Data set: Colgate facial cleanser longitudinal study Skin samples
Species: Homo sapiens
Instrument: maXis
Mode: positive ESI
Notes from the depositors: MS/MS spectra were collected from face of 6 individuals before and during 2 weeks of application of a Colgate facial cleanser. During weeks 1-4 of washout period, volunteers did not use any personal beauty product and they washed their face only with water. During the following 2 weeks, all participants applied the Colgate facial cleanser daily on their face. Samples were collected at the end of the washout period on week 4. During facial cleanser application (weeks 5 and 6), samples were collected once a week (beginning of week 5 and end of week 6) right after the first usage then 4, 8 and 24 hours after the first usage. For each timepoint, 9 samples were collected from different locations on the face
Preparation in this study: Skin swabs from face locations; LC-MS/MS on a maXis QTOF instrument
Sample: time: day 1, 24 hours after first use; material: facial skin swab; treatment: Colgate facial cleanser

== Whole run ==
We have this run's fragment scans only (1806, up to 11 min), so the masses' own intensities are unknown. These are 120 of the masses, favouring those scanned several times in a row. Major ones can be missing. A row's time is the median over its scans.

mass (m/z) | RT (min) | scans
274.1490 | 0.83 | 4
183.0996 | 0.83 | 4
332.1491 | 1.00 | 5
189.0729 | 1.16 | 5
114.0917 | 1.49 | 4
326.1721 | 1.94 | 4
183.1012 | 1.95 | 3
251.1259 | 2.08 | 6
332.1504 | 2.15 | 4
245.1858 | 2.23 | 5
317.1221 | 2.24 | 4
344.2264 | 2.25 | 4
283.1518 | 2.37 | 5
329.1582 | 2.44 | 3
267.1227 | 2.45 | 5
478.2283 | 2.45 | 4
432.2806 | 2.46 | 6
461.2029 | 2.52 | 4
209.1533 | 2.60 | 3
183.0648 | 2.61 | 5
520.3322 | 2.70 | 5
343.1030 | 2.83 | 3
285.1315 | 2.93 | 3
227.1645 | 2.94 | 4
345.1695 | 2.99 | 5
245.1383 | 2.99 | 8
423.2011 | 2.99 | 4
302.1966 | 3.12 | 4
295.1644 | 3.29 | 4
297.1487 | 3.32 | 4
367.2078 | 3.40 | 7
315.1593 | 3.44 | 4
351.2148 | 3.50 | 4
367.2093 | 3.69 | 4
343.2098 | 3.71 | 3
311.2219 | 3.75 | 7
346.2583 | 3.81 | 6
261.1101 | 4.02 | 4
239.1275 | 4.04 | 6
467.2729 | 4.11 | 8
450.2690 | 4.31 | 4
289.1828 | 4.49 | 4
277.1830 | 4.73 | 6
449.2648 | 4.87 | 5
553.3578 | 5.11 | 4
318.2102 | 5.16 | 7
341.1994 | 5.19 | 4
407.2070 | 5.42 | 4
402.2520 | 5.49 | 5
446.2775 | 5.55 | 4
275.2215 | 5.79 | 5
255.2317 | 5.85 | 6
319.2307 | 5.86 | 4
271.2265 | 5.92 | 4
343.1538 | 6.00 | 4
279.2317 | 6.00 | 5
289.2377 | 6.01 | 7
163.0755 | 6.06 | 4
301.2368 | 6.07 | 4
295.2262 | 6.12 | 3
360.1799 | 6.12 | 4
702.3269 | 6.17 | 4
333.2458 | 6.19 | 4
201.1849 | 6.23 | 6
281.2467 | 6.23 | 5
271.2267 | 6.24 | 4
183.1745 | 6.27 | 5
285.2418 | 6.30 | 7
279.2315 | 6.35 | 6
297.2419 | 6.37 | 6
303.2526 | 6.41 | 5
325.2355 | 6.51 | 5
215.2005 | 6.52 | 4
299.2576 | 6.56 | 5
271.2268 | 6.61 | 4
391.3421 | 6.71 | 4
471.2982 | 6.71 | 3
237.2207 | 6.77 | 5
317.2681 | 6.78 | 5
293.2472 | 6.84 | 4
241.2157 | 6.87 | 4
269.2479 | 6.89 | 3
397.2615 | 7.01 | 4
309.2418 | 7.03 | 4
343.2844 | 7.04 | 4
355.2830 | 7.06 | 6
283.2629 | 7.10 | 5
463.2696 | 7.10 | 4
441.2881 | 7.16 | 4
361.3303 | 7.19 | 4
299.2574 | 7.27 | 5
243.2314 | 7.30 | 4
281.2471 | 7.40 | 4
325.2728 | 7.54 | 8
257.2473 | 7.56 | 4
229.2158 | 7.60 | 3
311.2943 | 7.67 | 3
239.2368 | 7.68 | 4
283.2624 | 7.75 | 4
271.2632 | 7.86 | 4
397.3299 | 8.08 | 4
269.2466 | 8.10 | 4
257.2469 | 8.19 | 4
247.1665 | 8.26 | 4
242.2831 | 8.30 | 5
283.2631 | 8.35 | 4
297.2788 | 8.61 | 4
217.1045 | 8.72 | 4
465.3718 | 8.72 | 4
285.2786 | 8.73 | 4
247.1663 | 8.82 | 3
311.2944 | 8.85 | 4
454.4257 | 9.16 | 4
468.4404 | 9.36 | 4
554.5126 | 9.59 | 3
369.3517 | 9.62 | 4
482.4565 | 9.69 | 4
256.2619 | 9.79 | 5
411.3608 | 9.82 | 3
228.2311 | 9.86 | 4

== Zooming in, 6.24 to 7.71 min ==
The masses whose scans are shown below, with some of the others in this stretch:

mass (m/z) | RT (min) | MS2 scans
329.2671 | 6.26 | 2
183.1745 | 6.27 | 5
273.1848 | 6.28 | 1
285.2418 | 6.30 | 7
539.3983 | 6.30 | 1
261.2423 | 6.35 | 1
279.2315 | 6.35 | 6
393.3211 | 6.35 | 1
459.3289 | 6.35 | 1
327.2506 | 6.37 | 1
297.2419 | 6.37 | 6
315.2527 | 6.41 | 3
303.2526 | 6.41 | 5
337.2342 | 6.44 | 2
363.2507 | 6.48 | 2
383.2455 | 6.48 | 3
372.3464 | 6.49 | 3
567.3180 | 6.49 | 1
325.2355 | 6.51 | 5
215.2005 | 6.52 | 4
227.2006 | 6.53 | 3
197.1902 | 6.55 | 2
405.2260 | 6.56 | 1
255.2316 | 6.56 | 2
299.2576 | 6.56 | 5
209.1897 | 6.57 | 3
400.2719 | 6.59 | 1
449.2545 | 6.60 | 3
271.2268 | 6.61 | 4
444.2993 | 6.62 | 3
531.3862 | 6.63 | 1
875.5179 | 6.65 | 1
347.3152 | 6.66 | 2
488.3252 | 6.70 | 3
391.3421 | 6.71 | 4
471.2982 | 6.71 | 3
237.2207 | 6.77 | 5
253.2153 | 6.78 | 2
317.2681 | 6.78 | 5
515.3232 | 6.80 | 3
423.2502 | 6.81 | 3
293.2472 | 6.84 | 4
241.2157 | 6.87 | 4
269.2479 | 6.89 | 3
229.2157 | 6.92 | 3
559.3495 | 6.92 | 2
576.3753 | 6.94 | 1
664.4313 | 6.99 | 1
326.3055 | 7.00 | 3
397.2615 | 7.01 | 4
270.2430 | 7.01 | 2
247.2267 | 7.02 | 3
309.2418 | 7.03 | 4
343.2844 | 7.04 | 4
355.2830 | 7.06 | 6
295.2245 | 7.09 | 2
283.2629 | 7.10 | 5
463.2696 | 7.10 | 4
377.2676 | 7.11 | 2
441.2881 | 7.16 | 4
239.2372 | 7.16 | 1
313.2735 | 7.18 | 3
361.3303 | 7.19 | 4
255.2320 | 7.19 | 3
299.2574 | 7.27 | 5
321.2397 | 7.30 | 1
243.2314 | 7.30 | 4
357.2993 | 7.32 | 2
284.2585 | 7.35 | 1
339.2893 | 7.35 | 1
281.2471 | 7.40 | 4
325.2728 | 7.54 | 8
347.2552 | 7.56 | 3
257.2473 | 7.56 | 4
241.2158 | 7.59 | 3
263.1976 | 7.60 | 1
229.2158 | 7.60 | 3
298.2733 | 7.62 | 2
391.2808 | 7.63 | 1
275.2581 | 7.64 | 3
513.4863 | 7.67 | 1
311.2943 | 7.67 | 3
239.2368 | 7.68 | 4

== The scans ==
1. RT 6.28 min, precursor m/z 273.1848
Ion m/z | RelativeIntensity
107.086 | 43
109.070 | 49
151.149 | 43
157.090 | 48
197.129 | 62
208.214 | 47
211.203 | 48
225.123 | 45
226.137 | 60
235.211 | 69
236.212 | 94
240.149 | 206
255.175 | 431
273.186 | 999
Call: [M+H]+ of C18H24O2; probably Galaxolidone, CC1COC(=O)c2cc3c(cc21)C(C)(C)C(C)C3(C)C or a near isomer.

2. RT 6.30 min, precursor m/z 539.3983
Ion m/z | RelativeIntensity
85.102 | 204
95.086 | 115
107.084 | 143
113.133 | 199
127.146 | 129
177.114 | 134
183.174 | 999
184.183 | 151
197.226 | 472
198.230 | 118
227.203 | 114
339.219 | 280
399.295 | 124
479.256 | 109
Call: Low-mass fragments fit 113.133 C8H17+, 95.086 C7H11+, 85.102 C6H13+.

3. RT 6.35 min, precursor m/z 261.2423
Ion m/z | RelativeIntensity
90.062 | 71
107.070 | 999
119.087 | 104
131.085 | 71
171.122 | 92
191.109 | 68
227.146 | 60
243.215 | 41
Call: Ion formula probably C15H33O3+.
Fragment ions:
107.070 C4H11O3+

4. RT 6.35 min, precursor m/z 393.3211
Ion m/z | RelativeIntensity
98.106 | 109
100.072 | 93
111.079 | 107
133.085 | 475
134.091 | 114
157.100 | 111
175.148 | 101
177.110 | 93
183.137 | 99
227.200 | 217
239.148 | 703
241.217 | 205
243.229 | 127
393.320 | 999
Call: Ion formula probably C21H45O6+. This scan alone may not settle the call.

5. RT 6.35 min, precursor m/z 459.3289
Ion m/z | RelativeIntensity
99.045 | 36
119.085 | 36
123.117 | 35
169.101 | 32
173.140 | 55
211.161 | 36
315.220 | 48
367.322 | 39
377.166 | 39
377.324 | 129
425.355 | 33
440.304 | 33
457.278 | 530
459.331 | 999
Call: Ion formula probably C23H48NaO7+. This ion alone may not settle the call.

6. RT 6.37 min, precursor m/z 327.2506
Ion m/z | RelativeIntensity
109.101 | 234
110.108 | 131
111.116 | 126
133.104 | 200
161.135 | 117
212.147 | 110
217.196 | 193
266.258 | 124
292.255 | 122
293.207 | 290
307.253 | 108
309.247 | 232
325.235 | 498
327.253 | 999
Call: Composition C19H35O4+; not identified further. This scan alone may not settle the call.

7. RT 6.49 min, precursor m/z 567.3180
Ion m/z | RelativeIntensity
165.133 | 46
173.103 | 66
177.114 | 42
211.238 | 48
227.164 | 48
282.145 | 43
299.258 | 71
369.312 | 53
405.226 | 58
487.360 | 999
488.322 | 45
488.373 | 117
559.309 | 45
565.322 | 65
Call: Mass differences fit SO3 to 487.360. Low-mass fragments fit 173.103 C6H13N4O2+.

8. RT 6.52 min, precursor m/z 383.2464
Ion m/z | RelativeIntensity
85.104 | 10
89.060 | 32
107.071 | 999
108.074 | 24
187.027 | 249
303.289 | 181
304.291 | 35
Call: [M+H]+ of C18H38O6S; probably 2-(2-tetradecoxyethoxy)ethyl hydrogen sulfate, CCCCCCCCCCCCCCOCCOCCOS(=O)(=O)O or a near isomer. Likely class: Organic sulfuric acids and derivatives.
Fragment ions:
107.071 C4H11O3+
187.027 C4H11O6S+
303.289 C18H39O3+ loss of SO3

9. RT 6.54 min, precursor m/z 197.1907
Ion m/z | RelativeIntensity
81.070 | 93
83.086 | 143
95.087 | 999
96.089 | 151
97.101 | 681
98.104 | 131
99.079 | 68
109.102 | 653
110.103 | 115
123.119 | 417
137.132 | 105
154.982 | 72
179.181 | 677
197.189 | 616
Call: Composition C13H25O+; not identified further.
Fragment ions:
81.070 C6H9+
83.086 C6H11+
95.087 C7H11+
97.101 C7H13+
109.102 C8H13+ loss of C5H12O
137.132 C10H17+ loss of C3H8O
197.189 precursor

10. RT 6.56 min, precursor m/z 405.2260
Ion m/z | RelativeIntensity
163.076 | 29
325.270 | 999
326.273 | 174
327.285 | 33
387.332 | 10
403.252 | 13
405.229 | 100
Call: Appears at about the same time as scan 8, and together they fit one molecule, C18H38O6S, as [M+H]+ there and [M+Na]+ here. The ion is then C18H38NaO6S+.
Fragment ions:
325.270 C18H38NaO3+ loss of SO3
405.229 precursor
Ranked candidates for C18H38O6S [M+Na]+:
2-(2-tetradecoxyethoxy)ethyl hydrogen sulfate, CCCCCCCCCCCCCCOCCOCCOS(=O)(=O)O: 34%
other: 66%

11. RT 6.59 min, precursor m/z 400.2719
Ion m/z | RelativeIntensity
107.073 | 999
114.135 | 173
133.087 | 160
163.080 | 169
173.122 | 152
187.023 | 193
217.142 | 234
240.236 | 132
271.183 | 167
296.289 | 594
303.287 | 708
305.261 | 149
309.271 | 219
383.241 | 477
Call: Ion formula probably C18H42NO6S+. This scan alone may not settle the call.

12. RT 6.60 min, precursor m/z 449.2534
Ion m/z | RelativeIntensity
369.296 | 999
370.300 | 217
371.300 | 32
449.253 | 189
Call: [M+Na]+ of C20H42O7S; probably 2-[2-(2-tetradecoxyethoxy)ethoxy]ethyl hydrogen sulfate, CCCCCCCCCCCCCCOCCOCCOCCOS(=O)(=O)O or a near isomer. Likely class: Organic sulfuric acids and derivatives.
Fragment ions:
369.296 C20H42NaO4+ loss of SO3
449.253 precursor

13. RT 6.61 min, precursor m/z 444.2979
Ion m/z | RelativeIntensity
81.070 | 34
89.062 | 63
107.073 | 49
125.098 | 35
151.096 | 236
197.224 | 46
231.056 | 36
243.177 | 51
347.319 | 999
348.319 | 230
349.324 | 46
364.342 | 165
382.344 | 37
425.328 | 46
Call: Elutes with scan 12, and the two masses fit one molecule, C20H42O7S, as [M+Na]+ there and [M+NH4]+ here. So this ion is probably C20H46NO7S+.

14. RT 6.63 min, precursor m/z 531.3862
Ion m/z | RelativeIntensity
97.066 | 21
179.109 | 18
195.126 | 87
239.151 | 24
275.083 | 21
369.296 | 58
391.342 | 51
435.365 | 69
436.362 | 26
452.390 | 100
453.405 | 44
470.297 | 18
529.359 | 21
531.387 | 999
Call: Ion formula probably C27H56NaO8+. This ion alone may not settle the call.

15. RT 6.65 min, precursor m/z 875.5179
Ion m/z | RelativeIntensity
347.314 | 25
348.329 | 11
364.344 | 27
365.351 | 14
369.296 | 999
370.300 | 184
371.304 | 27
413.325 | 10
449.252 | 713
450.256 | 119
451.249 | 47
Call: Comes out with scan 12, and together they fit one molecule, C20H42O7S, as [M+Na]+ there and [2M+Na]+ here. [2M+Na]+ of C20H42O7S; probably 2-[2-(2-tetradecoxyethoxy)ethoxy]ethyl hydrogen sulfate, CCCCCCCCCCCCCCOCCOCCOCCOS(=O)(=O)O or a near isomer. This ion alone may not settle the call.
Fragment ions:
369.296 C20H42NaO4+

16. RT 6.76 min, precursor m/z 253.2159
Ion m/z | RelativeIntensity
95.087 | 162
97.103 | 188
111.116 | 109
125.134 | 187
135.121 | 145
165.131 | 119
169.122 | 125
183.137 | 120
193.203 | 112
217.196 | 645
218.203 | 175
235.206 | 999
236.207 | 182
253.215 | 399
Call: Composition C16H29O2+; not identified further.
Fragment ions:
95.087 C7H11+
111.116 C8H15+
125.134 C9H17+
169.122 C10H17O2+ loss of C6H12
183.137 C11H19O2+ loss of C5H10
217.196 C16H25+ loss of 2 H2O
235.206 C16H27O+ loss of H2O
253.215 precursor

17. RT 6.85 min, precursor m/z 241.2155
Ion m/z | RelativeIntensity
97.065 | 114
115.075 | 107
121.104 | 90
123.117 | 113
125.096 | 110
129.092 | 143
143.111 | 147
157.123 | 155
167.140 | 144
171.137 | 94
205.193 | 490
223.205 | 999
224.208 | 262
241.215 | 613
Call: Ion C15H29O2+, likely [M+H]+ of C15H28O2; structure open.
Fragment ions:
97.065 C6H9O+
115.075 C6H11O2+
123.117 C9H15+
125.096 C8H13O+
129.092 C7H13O2+
157.123 C9H17O2+ loss of C6H12
171.137 C10H19O2+ loss of C5H10
223.205 C15H27O+ loss of H2O
241.215 precursor

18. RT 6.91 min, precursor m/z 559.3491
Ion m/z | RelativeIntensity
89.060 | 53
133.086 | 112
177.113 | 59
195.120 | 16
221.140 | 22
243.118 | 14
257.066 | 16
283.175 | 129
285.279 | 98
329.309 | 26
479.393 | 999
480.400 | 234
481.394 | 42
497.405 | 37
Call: Tentatively CCCCCCCCCCCCCCOCCOCCOCCOCCOCCOCCOS(=O)(=O)O or a related isomer (C26H54O10S, [M+H]+). Likely class: Organic sulfuric acids and derivatives.
Fragment ions:
89.060 C4H9O2+
133.086 C6H13O3+
177.113 C8H17O4+
285.279 C18H37O2+
479.393 C26H55O7+ loss of SO3

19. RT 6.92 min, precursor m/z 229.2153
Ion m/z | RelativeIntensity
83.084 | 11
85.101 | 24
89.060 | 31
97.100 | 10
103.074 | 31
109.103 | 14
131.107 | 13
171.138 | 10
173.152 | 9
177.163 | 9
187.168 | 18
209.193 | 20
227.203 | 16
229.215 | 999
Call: Composition C14H29O2+; not identified further. Likely class: Fatty Acyls. Possibly formed in the source.
Fragment ions:
85.101 C6H13+
103.074 C5H11O2+
109.103 C8H13+
131.107 C7H15O2+ loss of C7H14
171.138 C10H19O2+ loss of C4H10
177.163 C13H21+
187.168 C11H23O2+ loss of C3H6
229.215 precursor

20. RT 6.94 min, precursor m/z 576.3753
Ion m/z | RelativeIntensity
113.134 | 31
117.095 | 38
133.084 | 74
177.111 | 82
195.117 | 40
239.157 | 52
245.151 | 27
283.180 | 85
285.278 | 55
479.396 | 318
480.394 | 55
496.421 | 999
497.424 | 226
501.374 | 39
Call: Appears at about the same time as scan 18, and the two masses fit one molecule, C26H54O10S, as [M+H]+ there and [M+NH4]+ here. That would make the ion C26H58NO10S+.

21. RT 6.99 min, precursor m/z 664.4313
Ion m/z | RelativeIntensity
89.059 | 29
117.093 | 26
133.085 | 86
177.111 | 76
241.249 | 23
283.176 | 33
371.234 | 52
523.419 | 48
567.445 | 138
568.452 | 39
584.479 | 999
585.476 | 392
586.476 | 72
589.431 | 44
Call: Ion formula probably C30H66NO12S+.

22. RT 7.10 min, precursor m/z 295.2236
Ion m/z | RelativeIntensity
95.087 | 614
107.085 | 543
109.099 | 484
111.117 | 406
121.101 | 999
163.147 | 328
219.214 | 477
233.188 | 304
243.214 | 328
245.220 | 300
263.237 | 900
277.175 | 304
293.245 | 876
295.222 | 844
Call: Low-mass fragments fit 111.117 C8H15+, 95.087 C7H11+.

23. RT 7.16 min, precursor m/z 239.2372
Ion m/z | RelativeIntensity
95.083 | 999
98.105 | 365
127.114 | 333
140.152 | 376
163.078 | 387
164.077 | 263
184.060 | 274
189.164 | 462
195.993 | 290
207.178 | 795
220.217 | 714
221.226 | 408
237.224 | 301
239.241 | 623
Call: Ion formula probably C16H31O+. Some main peaks are unassigned, so the spectrum may be mixed.

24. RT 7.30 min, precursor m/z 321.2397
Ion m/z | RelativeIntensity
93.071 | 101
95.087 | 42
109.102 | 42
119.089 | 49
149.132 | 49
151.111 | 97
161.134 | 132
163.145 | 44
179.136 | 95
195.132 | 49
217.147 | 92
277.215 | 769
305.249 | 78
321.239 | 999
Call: Composition C18H34NaO3+; not identified further. This ion alone may not settle the call.
Fragment ions:
93.071 C7H9+
109.102 C8H13+
161.134 C12H17+
321.239 precursor

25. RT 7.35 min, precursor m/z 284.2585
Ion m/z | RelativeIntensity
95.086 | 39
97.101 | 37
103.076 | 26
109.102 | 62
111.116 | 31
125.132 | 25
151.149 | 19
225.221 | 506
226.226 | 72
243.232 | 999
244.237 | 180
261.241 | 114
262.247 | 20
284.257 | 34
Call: Composition C17H34NO2+; not identified further.
Fragment ions:
109.102 C8H13+
225.221 C15H29O+ loss of C2H5NO
243.232 C15H31O2+ loss of C2H3N
284.257 precursor

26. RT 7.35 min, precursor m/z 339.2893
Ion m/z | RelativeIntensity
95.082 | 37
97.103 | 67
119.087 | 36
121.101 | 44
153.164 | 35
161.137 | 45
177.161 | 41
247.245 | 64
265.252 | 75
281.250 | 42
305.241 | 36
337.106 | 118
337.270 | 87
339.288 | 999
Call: Ion formula probably C21H39O3+.

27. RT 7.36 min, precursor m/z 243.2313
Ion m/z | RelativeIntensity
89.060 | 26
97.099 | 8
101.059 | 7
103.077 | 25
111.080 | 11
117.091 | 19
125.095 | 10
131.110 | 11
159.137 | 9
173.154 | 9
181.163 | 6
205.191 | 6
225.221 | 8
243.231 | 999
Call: Composition C15H31O2+; not identified further. Likely class: Fatty Acyls.
Fragment ions:
101.059 C5H9O2+
103.077 C5H11O2+
111.080 C7H11O+
117.091 C6H13O2+
159.137 C9H19O2+ loss of C6H12
173.154 C10H21O2+ loss of C5H10
225.221 C15H29O+ loss of H2O
243.231 precursor

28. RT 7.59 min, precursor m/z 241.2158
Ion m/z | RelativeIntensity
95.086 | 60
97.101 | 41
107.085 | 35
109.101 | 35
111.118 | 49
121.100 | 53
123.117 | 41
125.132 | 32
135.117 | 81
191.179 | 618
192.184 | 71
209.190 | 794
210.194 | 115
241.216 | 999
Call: A weak lead: FA 14:1 methyl ester, C15H28O2, [M+H]+.
Fragment ions:
95.086 C7H11+
97.101 C7H13+
107.085 C8H11+
109.101 C8H13+
111.118 C8H15+
121.100 C9H13+
123.117 C9H15+
125.132 C9H17+
191.179 C14H23+
209.190 C14H25O+ loss of CH4O
241.216 precursor

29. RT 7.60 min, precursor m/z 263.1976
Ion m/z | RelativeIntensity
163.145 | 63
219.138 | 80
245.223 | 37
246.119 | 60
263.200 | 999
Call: Appears at about the same time as scan 28, and together they fit one molecule, C15H28O2, as [M+H]+ there and [M+Na]+ here. The ion is then C15H28NaO2+.
Fragment ions:
219.138 C12H20NaO2+ loss of C3H8
263.200 precursor

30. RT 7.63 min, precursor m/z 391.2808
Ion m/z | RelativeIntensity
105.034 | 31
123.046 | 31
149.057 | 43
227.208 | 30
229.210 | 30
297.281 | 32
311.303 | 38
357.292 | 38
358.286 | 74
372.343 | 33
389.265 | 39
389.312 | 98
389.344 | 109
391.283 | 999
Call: Ion formula probably C24H39O4+. This scan alone may not settle the call.

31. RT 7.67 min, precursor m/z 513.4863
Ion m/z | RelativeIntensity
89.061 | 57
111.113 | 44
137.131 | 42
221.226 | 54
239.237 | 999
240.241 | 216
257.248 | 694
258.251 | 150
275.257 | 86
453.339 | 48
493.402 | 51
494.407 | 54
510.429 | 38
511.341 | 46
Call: Composition C32H65O4+; not identified further.
Fragment ions:
221.226 C16H29+
239.237 C16H31O+
257.248 C16H33O2+
275.257 C16H35O3+

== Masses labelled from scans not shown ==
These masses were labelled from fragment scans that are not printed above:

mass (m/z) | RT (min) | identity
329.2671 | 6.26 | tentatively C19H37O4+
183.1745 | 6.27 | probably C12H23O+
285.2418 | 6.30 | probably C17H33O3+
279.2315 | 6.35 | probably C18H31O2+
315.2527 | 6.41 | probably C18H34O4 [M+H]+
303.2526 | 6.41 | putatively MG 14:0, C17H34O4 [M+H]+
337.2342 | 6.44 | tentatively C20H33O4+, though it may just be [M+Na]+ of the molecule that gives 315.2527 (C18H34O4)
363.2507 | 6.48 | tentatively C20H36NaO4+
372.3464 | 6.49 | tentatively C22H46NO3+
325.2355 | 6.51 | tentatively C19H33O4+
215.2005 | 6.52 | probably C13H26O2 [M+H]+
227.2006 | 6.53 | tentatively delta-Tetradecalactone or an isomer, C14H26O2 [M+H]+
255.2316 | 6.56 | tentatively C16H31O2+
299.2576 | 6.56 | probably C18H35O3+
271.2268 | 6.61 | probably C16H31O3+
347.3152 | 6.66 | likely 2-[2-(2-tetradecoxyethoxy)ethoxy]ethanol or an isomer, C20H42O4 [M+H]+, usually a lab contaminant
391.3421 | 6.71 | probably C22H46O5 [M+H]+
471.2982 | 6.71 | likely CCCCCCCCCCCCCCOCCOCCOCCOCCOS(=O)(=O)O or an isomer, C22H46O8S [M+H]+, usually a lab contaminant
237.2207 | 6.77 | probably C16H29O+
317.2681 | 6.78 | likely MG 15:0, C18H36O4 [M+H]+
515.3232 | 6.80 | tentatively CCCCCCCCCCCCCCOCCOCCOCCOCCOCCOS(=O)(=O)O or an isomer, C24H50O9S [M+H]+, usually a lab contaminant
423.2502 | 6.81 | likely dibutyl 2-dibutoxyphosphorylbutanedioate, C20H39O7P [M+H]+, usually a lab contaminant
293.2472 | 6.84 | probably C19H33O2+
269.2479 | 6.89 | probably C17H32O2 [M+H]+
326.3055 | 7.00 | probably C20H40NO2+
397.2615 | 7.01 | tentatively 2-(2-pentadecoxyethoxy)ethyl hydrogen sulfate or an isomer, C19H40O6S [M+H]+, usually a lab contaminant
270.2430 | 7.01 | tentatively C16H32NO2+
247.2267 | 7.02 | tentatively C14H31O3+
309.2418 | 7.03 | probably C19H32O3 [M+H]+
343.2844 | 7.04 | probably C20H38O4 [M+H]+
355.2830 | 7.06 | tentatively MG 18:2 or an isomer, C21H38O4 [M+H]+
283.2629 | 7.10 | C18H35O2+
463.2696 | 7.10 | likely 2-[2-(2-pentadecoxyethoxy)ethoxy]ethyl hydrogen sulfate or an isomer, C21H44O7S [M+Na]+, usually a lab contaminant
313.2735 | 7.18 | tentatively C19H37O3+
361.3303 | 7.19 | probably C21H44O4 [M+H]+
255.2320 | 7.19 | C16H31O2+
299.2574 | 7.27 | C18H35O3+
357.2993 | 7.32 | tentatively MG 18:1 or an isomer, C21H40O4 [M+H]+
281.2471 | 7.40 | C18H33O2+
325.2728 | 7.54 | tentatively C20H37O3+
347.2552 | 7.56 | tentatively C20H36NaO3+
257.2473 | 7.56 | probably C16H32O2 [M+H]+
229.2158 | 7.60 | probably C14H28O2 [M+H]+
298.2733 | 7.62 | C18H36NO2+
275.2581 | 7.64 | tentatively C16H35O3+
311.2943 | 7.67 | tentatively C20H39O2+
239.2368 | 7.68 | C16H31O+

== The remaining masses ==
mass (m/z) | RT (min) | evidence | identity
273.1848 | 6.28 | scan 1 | likely Galaxolidone or an isomer, C18H24O2 [M+H]+, usually a lab contaminant
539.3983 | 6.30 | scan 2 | unknown
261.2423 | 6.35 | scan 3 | tentatively C15H33O3+
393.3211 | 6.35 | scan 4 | tentatively C21H45O6+
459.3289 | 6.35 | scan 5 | tentatively C23H48NaO7+
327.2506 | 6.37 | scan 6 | probably C19H35O4+
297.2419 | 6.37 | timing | probably [M+H-H2O]+ of the molecule that gives 315.2527 (C18H34O4)
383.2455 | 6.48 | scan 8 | likely 2-(2-tetradecoxyethoxy)ethyl hydrogen sulfate or an isomer, C18H38O6S [M+H]+, usually a lab contaminant
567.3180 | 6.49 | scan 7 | unknown
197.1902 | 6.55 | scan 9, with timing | probably [M+H-H2O]+ of the molecule that gives 215.2005 (C13H26O2)
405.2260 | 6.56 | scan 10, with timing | probably [M+Na]+ of the molecule that gives 383.2455 (C18H38O6S), usually a lab contaminant
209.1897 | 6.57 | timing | probably [M+H-H2O]+ of the molecule that gives 227.2006 (tentatively delta-Tetradecalactone or an isomer)
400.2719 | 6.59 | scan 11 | tentatively C18H42NO6S+, in a PEG-type series, so probably a contaminant
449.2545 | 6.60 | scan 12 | likely 2-[2-(2-tetradecoxyethoxy)ethoxy]ethyl hydrogen sulfate or an isomer, C20H42O7S [M+Na]+, usually a lab contaminant
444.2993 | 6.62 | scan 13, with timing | probably [M+NH4]+ of the molecule that gives 449.2545 (C20H42O7S), usually a lab contaminant
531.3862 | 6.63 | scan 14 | tentatively C27H56NaO8+
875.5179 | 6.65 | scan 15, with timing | probably [2M+Na]+ of the molecule that gives 449.2545 (C20H42O7S), usually a lab contaminant
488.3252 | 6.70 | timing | probably [M+NH4]+ of the molecule that gives 471.2982 (likely CCCCCCCCCCCCCCOCCOCCOCCOCCOS(=O)(=O)O or an isomer), usually a lab contaminant
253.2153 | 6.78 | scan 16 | C16H29O2+
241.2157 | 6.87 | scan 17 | probably C15H28O2 [M+H]+
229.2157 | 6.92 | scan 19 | C14H29O2+
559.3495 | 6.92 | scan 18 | tentatively CCCCCCCCCCCCCCOCCOCCOCCOCCOCCOCCOS(=O)(=O)O or an isomer, C26H54O10S [M+H]+, usually a lab contaminant
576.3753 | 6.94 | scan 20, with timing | probably [M+NH4]+ of the molecule that gives 559.3495 (tentatively CCCCCCCCCCCCCCOCCOCCOCCOCCOCCOCCOS(=O)(=O)O or an isomer), usually a lab contaminant
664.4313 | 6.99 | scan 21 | tentatively C30H66NO12S+
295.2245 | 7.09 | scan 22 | unknown
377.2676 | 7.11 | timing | probably [M+Na]+ of the molecule that gives 355.2830 (tentatively MG 18:2 or an isomer)
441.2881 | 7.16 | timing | probably [M+H]+ of the molecule that gives 463.2696 (C21H44O7S), usually a lab contaminant
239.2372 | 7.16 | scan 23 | tentatively C16H31O+ (the spectrum may be mixed)
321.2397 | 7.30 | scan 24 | probably C18H34NaO3+
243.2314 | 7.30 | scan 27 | C15H31O2+
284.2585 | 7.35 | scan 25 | C17H34NO2+
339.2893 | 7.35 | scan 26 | tentatively C21H39O3+
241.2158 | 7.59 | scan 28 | tentatively FA 14:1 methyl ester, C15H28O2 [M+H]+
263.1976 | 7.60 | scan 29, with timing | probably [M+Na]+ of the molecule that gives 241.2158 (tentatively FA 14:1 methyl ester)
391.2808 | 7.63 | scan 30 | tentatively C24H39O4+
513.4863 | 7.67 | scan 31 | C32H65O4+

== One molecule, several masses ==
- At 6.41 min, 2 masses probably come from one molecule, C18H34O4: 315.2527 [M+H]+ and 297.2419 [M+H-H2O]+.
- At 6.48 min, 2 masses probably come from one molecule, likely 2-(2-tetradecoxyethoxy)ethyl hydrogen sulfate or an isomer (C18H38O6S), usually a lab contaminant: 383.2455 [M+H]+ and 405.2260 [M+Na]+.
- At 6.52 min, 2 masses probably come from one molecule, C13H26O2: 215.2005 [M+H]+ and 197.1902 [M+H-H2O]+.
- At 6.53 min, 2 masses probably come from one molecule, tentatively delta-Tetradecalactone or an isomer (C14H26O2): 227.2006 [M+H]+ and 209.1897 [M+H-H2O]+.
- At 6.60 min, 3 masses probably come from one molecule, likely 2-[2-(2-tetradecoxyethoxy)ethoxy]ethyl hydrogen sulfate or an isomer (C20H42O7S), usually a lab contaminant: 449.2545 [M+Na]+, 444.2993 [M+NH4]+ and 875.5179 [2M+Na]+.
- At 6.71 min, 2 masses probably come from one molecule, likely CCCCCCCCCCCCCCOCCOCCOCCOCCOS(=O)(=O)O or an isomer (C22H46O8S), usually a lab contaminant: 471.2982 [M+H]+ and 488.3252 [M+NH4]+.
- At 6.92 min, 2 masses probably come from one molecule, tentatively CCCCCCCCCCCCCCOCCOCCOCCOCCOCCOCCOS(=O)(=O)O or an isomer (C26H54O10S), usually a lab contaminant: 559.3495 [M+H]+ and 576.3753 [M+NH4]+.
- At 7.06 min, 2 masses probably come from one molecule, tentatively MG 18:2 or an isomer (C21H38O4): 355.2830 [M+H]+ and 377.2676 [M+Na]+.
- At 7.10 min, 2 masses probably come from one molecule, likely 2-[2-(2-pentadecoxyethoxy)ethoxy]ethyl hydrogen sulfate or an isomer (C21H44O7S), usually a lab contaminant: 463.2696 [M+Na]+ and 441.2881 [M+H]+.
- At 7.59 min, 2 masses probably come from one molecule, tentatively FA 14:1 methyl ester (C15H28O2): 241.2158 [M+H]+ and 263.1976 [M+Na]+.